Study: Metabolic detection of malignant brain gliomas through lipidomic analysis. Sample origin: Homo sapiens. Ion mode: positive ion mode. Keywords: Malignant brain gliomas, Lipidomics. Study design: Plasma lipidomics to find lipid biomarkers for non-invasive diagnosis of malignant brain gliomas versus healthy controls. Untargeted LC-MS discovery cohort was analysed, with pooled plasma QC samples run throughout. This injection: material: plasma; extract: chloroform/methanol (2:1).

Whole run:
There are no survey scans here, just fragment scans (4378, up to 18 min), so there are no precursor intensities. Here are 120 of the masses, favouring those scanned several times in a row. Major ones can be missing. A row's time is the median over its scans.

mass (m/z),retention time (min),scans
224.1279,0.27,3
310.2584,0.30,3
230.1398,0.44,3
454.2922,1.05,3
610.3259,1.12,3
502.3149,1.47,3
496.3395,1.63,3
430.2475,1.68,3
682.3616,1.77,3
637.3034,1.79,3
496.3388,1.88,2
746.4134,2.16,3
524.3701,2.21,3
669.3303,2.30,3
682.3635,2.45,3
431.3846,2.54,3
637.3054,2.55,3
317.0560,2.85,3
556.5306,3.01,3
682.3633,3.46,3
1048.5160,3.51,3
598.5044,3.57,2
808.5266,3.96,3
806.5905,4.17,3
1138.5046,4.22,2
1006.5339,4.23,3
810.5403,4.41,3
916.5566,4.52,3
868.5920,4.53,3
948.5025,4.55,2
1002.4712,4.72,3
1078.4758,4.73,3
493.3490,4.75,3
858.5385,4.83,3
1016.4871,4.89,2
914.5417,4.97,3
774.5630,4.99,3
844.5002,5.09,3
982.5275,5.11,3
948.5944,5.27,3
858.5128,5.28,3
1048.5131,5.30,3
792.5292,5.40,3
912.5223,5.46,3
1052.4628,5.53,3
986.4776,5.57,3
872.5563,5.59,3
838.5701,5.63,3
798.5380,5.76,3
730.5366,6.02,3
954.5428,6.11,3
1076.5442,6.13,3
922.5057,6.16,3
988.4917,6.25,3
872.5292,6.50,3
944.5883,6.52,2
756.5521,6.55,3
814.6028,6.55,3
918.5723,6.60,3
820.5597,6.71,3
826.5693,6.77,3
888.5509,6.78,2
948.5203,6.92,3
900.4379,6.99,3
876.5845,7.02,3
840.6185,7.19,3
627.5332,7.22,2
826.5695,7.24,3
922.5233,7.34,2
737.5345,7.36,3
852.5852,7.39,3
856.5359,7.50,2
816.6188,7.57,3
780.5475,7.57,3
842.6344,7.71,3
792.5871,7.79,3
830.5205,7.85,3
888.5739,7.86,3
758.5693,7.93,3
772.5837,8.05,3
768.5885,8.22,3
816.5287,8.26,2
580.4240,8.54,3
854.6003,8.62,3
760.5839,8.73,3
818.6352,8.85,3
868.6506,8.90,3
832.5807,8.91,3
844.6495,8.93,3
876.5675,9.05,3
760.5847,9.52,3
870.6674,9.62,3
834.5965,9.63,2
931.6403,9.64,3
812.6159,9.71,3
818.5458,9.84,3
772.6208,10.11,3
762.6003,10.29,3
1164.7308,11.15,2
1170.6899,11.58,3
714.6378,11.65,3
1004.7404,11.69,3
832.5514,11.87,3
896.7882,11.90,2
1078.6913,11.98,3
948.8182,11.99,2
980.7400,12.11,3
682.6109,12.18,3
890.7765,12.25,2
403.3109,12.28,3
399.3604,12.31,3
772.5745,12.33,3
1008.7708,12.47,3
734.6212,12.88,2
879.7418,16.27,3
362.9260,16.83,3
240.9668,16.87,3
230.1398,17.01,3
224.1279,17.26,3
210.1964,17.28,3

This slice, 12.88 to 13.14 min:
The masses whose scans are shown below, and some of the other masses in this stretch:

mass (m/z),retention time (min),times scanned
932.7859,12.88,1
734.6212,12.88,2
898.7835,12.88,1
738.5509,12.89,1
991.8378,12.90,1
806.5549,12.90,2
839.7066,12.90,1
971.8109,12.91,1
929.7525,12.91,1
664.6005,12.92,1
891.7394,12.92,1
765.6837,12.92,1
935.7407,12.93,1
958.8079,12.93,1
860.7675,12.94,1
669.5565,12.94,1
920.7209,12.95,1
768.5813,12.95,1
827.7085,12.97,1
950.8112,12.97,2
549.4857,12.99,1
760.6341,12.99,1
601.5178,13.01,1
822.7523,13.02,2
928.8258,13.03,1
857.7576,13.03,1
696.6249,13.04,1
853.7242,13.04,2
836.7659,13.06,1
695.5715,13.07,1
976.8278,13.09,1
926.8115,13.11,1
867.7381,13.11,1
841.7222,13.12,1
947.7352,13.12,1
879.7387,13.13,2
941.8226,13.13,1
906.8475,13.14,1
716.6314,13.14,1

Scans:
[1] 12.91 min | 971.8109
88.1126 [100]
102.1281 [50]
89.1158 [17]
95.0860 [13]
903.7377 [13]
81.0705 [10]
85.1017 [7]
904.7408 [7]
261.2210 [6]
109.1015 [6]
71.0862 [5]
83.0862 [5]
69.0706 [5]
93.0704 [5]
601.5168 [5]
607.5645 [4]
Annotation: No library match. No formula scored well. By mass alone: 109.1015 C8H13+, 102.1281 C6H16N+, 95.0860 C7H11+, 88.1126 C5H14N+, 85.1017 C6H13+, 83.0862 C6H11+, 81.0705 C6H9+, 71.0862 C5H11+.

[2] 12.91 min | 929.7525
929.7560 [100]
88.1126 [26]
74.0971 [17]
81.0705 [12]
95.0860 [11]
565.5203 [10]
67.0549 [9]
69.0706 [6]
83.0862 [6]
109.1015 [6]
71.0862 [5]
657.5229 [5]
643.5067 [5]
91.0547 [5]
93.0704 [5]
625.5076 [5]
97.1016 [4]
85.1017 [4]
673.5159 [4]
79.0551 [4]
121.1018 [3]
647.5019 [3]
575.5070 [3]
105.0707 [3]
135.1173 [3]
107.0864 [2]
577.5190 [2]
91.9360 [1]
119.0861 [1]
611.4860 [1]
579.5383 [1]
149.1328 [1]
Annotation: The ion is C59H102NaO6+. Estimated probability 0.90. Class: Glycerolipids.
Fragment ions:
  929.7560 = precursor
  673.5159 = C43H70NaO4+
  657.5229 = C43H70NaO3+
  643.5067 = C42H68NaO3+
  579.5383 = C37H71O4+
  575.5070 = C37H67O4+
  149.1328 = C11H17+
  135.1173 = C10H15+
  121.1018 = C9H13+
  119.0861 = C9H11+
  109.1015 = C8H13+
  107.0864 = C8H11+
  105.0707 = C8H9+
  97.1016 = C7H13+
  95.0860 = C7H11+
  93.0704 = C7H9+
  91.0547 = C7H7+
  85.1017 = C6H13+
  83.0862 = C6H11+
  81.0705 = C6H9+
  79.0551 = C6H7+
  71.0862 = C5H11+
  69.0706 = C5H9+
  67.0549 = C5H7+

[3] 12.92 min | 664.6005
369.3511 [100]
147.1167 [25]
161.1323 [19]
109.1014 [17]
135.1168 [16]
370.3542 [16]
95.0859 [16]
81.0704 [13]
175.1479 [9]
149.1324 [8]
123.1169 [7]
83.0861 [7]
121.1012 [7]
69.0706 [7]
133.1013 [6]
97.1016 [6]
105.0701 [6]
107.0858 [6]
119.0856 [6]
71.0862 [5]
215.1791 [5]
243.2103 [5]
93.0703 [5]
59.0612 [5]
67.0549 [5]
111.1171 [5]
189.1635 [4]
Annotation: Level 3: CE 18:3 | C45H74O2 | [M+NH4]+.
Fragment ions:
  369.3511 = C27H45+
  243.2103 = C18H27+
  215.1791 = C16H23+
  189.1635 = C14H21+
  175.1479 = C13H19+
  161.1323 = C12H17+
  149.1324 = C11H17+
  147.1167 = C11H15+
  135.1168 = C10H15+
  133.1013 = C10H13+
  123.1169 = C9H15+
  121.1012 = C9H13+
  119.0856 = C9H11+
  111.1171 = C8H15+
  109.1014 = C8H13+
  107.0858 = C8H11+
  105.0701 = C8H9+
  97.1016 = C7H13+
  95.0859 = C7H11+
  93.0703 = C7H9+
  83.0861 = C6H11+
  81.0704 = C6H9+
  71.0862 = C5H11+
  69.0706 = C5H9+
  67.0549 = C5H7+

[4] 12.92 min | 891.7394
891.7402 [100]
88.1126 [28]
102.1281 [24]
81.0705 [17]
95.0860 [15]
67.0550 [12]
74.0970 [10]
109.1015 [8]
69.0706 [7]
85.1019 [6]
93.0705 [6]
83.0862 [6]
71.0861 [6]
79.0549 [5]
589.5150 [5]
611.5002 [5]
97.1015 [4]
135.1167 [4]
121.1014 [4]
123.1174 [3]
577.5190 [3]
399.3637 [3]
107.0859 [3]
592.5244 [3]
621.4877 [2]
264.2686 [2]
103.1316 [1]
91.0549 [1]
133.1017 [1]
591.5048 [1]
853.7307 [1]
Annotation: The ion is C56H100NaO6+. Estimated probability 0.97.
Fragment ions:
  891.7402 = precursor
  621.4877 = C39H66NaO4+
  611.5002 = C38H68NaO4+
  589.5150 = C36H70NaO4+
  399.3637 = C28H47O+
  135.1167 = C10H15+
  133.1017 = C10H13+
  123.1174 = C9H15+
  121.1014 = C9H13+
  109.1015 = C8H13+
  107.0859 = C8H11+
  97.1015 = C7H13+
  95.0860 = C7H11+
  93.0705 = C7H9+
  91.0549 = C7H7+
  85.1019 = C6H13+
  83.0862 = C6H11+
  81.0705 = C6H9+
  79.0549 = C6H7+
  71.0861 = C5H11+
  69.0706 = C5H9+
  67.0550 = C5H7+

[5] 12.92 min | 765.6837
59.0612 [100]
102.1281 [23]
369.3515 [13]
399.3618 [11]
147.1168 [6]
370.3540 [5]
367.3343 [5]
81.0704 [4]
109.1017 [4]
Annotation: Ion formula probably C50H89N2O3+. This ion alone may not settle the call. Estimated probability 0.64.
Fragment ions:
  369.3515 = C27H45+
  367.3343 = C22H43N2O2+
  147.1168 = C11H15+
  109.1017 = C8H13+
  102.1281 = C6H16N+
  81.0704 = C6H9+
  59.0612 = C2H7N2+

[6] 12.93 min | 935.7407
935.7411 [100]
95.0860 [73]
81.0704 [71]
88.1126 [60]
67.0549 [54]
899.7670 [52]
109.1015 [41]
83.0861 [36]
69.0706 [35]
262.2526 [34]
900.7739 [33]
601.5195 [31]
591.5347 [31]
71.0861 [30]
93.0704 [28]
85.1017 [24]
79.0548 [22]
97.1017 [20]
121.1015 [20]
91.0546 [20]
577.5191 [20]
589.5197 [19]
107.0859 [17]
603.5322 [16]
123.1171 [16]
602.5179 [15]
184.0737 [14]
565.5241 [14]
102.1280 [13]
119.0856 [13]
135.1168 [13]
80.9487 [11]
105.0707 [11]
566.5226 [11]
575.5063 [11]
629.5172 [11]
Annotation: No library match. No formula scored well. Neutral losses: HCl to 899.7670. By mass alone: 135.1168 C10H15+, 123.1171 C9H15+, 121.1015 C9H13+, 119.0856 C9H11+, 109.1015 C8H13+, 107.0859 C8H11+, 105.0707 C8H9+, 102.1280 C6H16N+, 97.1017 C7H13+, 95.0860 C7H11+, 93.0704 C7H9+, 91.0546 C7H7+, 88.1126 C5H14N+, 85.1017 C6H13+, 83.0861 C6H11+, 81.0704 C6H9+, 79.0548 C6H7+, 71.0861 C5H11+, 69.0706 C5H9+, 67.0549 C5H7+. Possible markers: 91.0546 (benzyl or tropylium).

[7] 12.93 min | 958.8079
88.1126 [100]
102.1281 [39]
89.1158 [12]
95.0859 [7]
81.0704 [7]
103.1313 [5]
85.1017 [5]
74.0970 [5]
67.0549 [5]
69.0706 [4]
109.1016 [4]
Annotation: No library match. No formula scored well. By mass alone: 102.1281 C6H16N+, 95.0859 C7H11+, 88.1126 C5H14N+, 85.1017 C6H13+, 81.0704 C6H9+, 74.0970 C4H12N+, 67.0549 C5H7+.

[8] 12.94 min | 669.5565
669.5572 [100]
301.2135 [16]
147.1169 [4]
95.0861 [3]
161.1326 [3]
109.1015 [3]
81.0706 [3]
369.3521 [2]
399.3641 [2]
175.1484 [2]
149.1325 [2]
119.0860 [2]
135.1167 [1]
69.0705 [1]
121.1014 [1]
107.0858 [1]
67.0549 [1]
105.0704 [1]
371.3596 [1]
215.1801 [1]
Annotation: Comes out with scan 3, and the two masses fit one molecule, C45H74O2, as [M+NH4]+ there and [M+Na]+ here. Tentatively the lipid CE 18:3 (C45H74O2, [M+Na]+). Estimated probability 0.54.
Fragment ions:
  669.5572 = precursor
  399.3641 = C28H47O+
  301.2135 = C18H30NaO2+
  215.1801 = C16H23+
  175.1484 = C13H19+
  161.1326 = C12H17+
  149.1325 = C11H17+
  147.1169 = C11H15+
  135.1167 = C10H15+
  121.1014 = C9H13+
  119.0860 = C9H11+
  109.1015 = C8H13+
  107.0858 = C8H11+
  105.0704 = C8H9+
  95.0861 = C7H11+
  81.0706 = C6H9+
  69.0705 = C5H9+
  67.0549 = C5H7+

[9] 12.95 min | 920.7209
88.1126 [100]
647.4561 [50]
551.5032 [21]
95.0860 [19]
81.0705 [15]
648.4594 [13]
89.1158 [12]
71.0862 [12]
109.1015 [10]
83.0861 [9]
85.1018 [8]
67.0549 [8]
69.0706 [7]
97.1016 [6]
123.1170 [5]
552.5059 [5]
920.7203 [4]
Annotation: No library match. No formula scored well. By mass alone: 123.1170 C9H15+, 109.1015 C8H13+, 97.1016 C7H13+, 95.0860 C7H11+, 88.1126 C5H14N+, 85.1018 C6H13+, 83.0861 C6H11+, 81.0705 C6H9+, 71.0862 C5H11+, 69.0706 C5H9+, 67.0549 C5H7+.

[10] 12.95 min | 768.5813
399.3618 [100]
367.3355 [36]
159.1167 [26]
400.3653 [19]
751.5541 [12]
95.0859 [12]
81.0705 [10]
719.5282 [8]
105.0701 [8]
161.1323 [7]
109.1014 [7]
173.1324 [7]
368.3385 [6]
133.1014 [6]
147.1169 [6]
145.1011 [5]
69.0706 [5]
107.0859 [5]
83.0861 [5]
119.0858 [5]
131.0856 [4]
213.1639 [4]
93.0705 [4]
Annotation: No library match. No formula scored well. By mass alone: 173.1324 C13H17+, 161.1323 C12H17+, 159.1167 C12H15+, 147.1169 C11H15+, 145.1011 C11H13+, 133.1014 C10H13+, 109.1014 C8H13+, 105.0701 C8H9+, 95.0859 C7H11+, 81.0705 C6H9+.

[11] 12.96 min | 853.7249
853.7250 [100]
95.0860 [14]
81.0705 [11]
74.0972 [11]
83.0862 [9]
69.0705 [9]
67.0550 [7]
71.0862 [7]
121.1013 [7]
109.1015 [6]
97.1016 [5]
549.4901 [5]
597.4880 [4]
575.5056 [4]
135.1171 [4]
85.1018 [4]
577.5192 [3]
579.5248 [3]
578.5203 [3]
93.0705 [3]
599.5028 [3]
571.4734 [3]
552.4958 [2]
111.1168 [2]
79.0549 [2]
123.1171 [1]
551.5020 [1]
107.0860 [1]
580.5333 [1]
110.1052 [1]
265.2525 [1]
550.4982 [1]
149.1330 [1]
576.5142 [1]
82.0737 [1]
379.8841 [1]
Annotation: Ion formula probably C53H98NaO6+.
Fragment ions:
  853.7250 = precursor
  597.4880 = C37H66NaO4+
  149.1330 = C11H17+
  135.1171 = C10H15+
  123.1171 = C9H15+
  121.1013 = C9H13+
  111.1168 = C8H15+
  109.1015 = C8H13+
  107.0860 = C8H11+
  97.1016 = C7H13+
  95.0860 = C7H11+
  93.0705 = C7H9+
  85.1018 = C6H13+
  83.0862 = C6H11+
  81.0705 = C6H9+
  79.0549 = C6H7+
  71.0862 = C5H11+
  69.0705 = C5H9+
  67.0550 = C5H7+

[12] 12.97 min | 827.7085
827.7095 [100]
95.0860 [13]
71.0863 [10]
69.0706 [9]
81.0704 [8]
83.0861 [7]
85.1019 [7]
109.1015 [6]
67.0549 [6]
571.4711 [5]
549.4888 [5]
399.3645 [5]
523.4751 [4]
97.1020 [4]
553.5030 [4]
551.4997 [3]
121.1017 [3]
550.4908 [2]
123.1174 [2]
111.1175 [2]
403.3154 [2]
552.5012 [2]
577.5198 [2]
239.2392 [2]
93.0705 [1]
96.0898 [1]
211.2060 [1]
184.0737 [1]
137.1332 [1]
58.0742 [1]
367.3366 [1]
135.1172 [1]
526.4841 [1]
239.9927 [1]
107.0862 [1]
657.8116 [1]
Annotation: Likely formula C51H96O6 ([M+Na]+, ion C51H96NaO6+). Estimated probability 0.88.
Fragment ions:
  827.7095 = precursor
  571.4711 = C35H64NaO4+
  551.4997 = C33H68NaO4+
  523.4751 = C33H63O4+
  399.3645 = C28H47O+
  211.2060 = C14H27O+
  137.1332 = C10H17+
  135.1172 = C10H15+
  123.1174 = C9H15+
  121.1017 = C9H13+
  111.1175 = C8H15+
  109.1015 = C8H13+
  107.0862 = C8H11+
  97.1020 = C7H13+
  95.0860 = C7H11+
  93.0705 = C7H9+
  85.1019 = C6H13+
  83.0861 = C6H11+
  81.0704 = C6H9+
  71.0863 = C5H11+
  69.0706 = C5H9+
  67.0549 = C5H7+

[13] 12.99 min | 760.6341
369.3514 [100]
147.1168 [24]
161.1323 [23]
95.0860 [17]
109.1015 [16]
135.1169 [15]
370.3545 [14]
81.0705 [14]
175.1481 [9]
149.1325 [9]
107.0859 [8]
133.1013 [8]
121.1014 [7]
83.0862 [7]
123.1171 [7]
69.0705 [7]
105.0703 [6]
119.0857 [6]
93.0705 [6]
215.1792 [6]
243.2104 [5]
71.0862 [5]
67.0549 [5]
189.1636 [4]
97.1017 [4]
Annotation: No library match. No formula scored well. By mass alone: 161.1323 C12H17+, 149.1325 C11H17+, 147.1168 C11H15+, 135.1169 C10H15+, 133.1013 C10H13+, 123.1171 C9H15+, 121.1014 C9H13+, 119.0857 C9H11+, 109.1015 C8H13+, 107.0859 C8H11+, 105.0703 C8H9+, 95.0860 C7H11+, 93.0705 C7H9+, 83.0862 C6H11+, 81.0705 C6H9+, 71.0862 C5H11+, 69.0705 C5H9+, 67.0549 C5H7+.

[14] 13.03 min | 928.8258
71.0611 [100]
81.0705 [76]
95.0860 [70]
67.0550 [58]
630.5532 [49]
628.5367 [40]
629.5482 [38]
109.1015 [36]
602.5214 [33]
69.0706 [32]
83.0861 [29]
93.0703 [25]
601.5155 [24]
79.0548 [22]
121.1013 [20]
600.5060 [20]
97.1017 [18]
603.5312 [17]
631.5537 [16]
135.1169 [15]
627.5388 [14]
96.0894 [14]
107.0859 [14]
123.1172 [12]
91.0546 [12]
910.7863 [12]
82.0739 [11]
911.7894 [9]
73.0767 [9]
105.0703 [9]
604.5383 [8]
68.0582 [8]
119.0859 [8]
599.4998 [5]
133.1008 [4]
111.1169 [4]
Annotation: Ion formula probably C59H108NO6+. What was isolated is the M+2 isotope of that ion. Estimated probability 0.85.

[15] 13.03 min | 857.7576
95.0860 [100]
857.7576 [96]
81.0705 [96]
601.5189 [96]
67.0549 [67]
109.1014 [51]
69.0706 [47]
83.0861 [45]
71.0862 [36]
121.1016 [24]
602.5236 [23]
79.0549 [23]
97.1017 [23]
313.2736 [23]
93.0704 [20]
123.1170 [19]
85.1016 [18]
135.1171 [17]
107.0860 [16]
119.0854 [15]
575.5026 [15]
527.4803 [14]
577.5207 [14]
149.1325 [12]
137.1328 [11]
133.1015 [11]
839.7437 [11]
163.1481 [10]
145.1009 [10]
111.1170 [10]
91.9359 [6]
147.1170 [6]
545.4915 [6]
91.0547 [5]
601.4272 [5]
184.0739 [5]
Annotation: Likely formula C55H100O6 ([M+H]+, ion C55H101O6+). Estimated probability 0.84.
Fragment ions:
  857.7576 = precursor
  601.5189 = C39H69O4+
  577.5207 = C37H69O4+
  575.5026 = C37H67O4+
  545.4915 = C36H65O3+
  313.2736 = C19H37O3+
  163.1481 = C12H19+
  149.1325 = C11H17+
  147.1170 = C11H15+
  145.1009 = C11H13+
  137.1328 = C10H17+
  135.1171 = C10H15+
  133.1015 = C10H13+
  123.1170 = C9H15+
  121.1016 = C9H13+
  119.0854 = C9H11+
  111.1170 = C8H15+
  109.1014 = C8H13+
  107.0860 = C8H11+
  97.1017 = C7H13+
  95.0860 = C7H11+
  93.0704 = C7H9+
  91.0547 = C7H7+
  85.1016 = C6H13+
  83.0861 = C6H11+
  81.0705 = C6H9+
  79.0549 = C6H7+
  71.0862 = C5H11+
  69.0706 = C5H9+
  67.0549 = C5H7+

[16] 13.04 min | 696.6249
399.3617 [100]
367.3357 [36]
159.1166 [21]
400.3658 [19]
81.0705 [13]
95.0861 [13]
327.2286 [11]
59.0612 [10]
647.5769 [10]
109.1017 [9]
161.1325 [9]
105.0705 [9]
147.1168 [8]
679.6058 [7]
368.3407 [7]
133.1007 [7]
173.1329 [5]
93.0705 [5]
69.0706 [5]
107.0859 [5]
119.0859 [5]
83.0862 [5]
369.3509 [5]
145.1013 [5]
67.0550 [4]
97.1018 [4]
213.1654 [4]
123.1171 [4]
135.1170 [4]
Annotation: Likely formula C46H78O3 ([M+NH4]+, ion C46H82NO3+). Estimated probability 0.92.
Fragment ions:
  679.6058 = C46H79O3+ (loss of NH3)
  647.5769 = C45H75O2+
  399.3617 = C28H47O+
  369.3509 = C27H45+
  367.3357 = C27H43+
  213.1654 = C16H21+
  173.1329 = C13H17+
  161.1325 = C12H17+
  159.1166 = C12H15+
  147.1168 = C11H15+
  145.1013 = C11H13+
  135.1170 = C10H15+
  133.1007 = C10H13+
  123.1171 = C9H15+
  119.0859 = C9H11+
  109.1017 = C8H13+
  107.0859 = C8H11+
  105.0705 = C8H9+
  97.1018 = C7H13+
  95.0861 = C7H11+
  93.0705 = C7H9+
  83.0862 = C6H11+
  81.0705 = C6H9+
  69.0706 = C5H9+
  67.0550 = C5H7+

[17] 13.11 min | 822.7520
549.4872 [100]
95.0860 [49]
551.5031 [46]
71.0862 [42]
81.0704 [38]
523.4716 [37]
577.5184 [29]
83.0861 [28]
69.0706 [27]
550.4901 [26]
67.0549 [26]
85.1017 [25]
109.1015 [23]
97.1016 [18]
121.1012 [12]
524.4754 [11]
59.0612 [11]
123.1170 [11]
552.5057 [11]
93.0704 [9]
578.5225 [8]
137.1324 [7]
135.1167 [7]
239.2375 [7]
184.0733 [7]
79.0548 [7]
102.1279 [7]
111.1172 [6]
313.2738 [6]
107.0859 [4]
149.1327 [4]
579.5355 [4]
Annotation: Comes out with scan 12, and the two masses fit one molecule, C51H96O6, as [M+Na]+ there and [M+NH4]+ here. triacylglycerol; TG 48:1; C51H96O6; [M+NH4]+.
Fragment ions:
  579.5355 = C37H71O4+
  577.5184 = C37H69O4+
  551.5031 = C35H67O4+
  549.4872 = C35H65O4+
  523.4716 = C33H63O4+
  313.2738 = C19H37O3+
  239.2375 = C16H31O+
  149.1327 = C11H17+
  137.1324 = C10H17+
  135.1167 = C10H15+
  123.1170 = C9H15+
  121.1012 = C9H13+
  111.1172 = C8H15+
  109.1015 = C8H13+
  107.0859 = C8H11+
  102.1279 = C6H16N+
  97.1016 = C7H13+
  95.0860 = C7H11+
  93.0704 = C7H9+
  85.1017 = C6H13+
  83.0861 = C6H11+
  81.0704 = C6H9+
  79.0548 = C6H7+
  71.0862 = C5H11+
  69.0706 = C5H9+
  67.0549 = C5H7+

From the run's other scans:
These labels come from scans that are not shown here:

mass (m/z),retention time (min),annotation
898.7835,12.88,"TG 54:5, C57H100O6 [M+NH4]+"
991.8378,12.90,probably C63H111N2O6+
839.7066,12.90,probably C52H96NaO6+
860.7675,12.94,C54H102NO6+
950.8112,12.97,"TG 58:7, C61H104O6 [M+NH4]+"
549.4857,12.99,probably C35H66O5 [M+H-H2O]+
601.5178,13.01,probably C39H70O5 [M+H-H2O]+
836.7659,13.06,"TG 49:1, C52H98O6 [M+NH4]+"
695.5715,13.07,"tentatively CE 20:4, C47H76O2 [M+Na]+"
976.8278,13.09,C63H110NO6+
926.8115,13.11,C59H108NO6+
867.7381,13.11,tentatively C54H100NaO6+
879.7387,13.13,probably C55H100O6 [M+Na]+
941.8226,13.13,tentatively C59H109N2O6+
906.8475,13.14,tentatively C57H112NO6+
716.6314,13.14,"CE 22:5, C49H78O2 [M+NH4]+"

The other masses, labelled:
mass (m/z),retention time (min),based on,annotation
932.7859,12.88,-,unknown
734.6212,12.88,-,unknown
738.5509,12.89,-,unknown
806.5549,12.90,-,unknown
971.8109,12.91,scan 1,unknown
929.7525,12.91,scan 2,C59H102NaO6+
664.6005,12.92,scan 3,"CE 18:3, C45H74O2 [M+NH4]+"
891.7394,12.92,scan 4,C56H100NaO6+
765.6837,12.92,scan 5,tentatively C50H89N2O3+
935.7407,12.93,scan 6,unknown
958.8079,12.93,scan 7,unknown
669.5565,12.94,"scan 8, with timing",probably [M+Na]+ of the molecule that gives 664.6005 (CE 18:3)
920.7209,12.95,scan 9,unknown
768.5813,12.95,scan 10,unknown
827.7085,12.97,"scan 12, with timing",probably [M+Na]+ of the molecule that gives 822.7523 (TG 48:1)
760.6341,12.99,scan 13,unknown
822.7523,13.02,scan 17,"TG 48:1, C51H96O6 [M+NH4]+"
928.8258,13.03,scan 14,perhaps an isotope peak of C59H108NO6+
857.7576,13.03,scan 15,probably C55H100O6 [M+H]+
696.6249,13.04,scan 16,probably C46H78O3 [M+NH4]+
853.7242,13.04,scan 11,tentatively C53H98NaO6+
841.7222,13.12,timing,probably [M+Na]+ of the molecule that gives 836.7659 (TG 49:1)
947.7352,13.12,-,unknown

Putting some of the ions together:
- At 12.92 min, 2 masses probably come from one molecule, CE 18:3 (C45H74O2): 664.6005 [M+NH4]+ and 669.5565 [M+Na]+.
- At 13.02 min, 2 masses probably come from one molecule, TG 48:1 (C51H96O6): 822.7523 [M+NH4]+ and 827.7085 [M+Na]+.
- At 13.06 min, 2 masses probably come from one molecule, TG 49:1 (C52H98O6): 836.7659 [M+NH4]+ and 841.7222 [M+Na]+.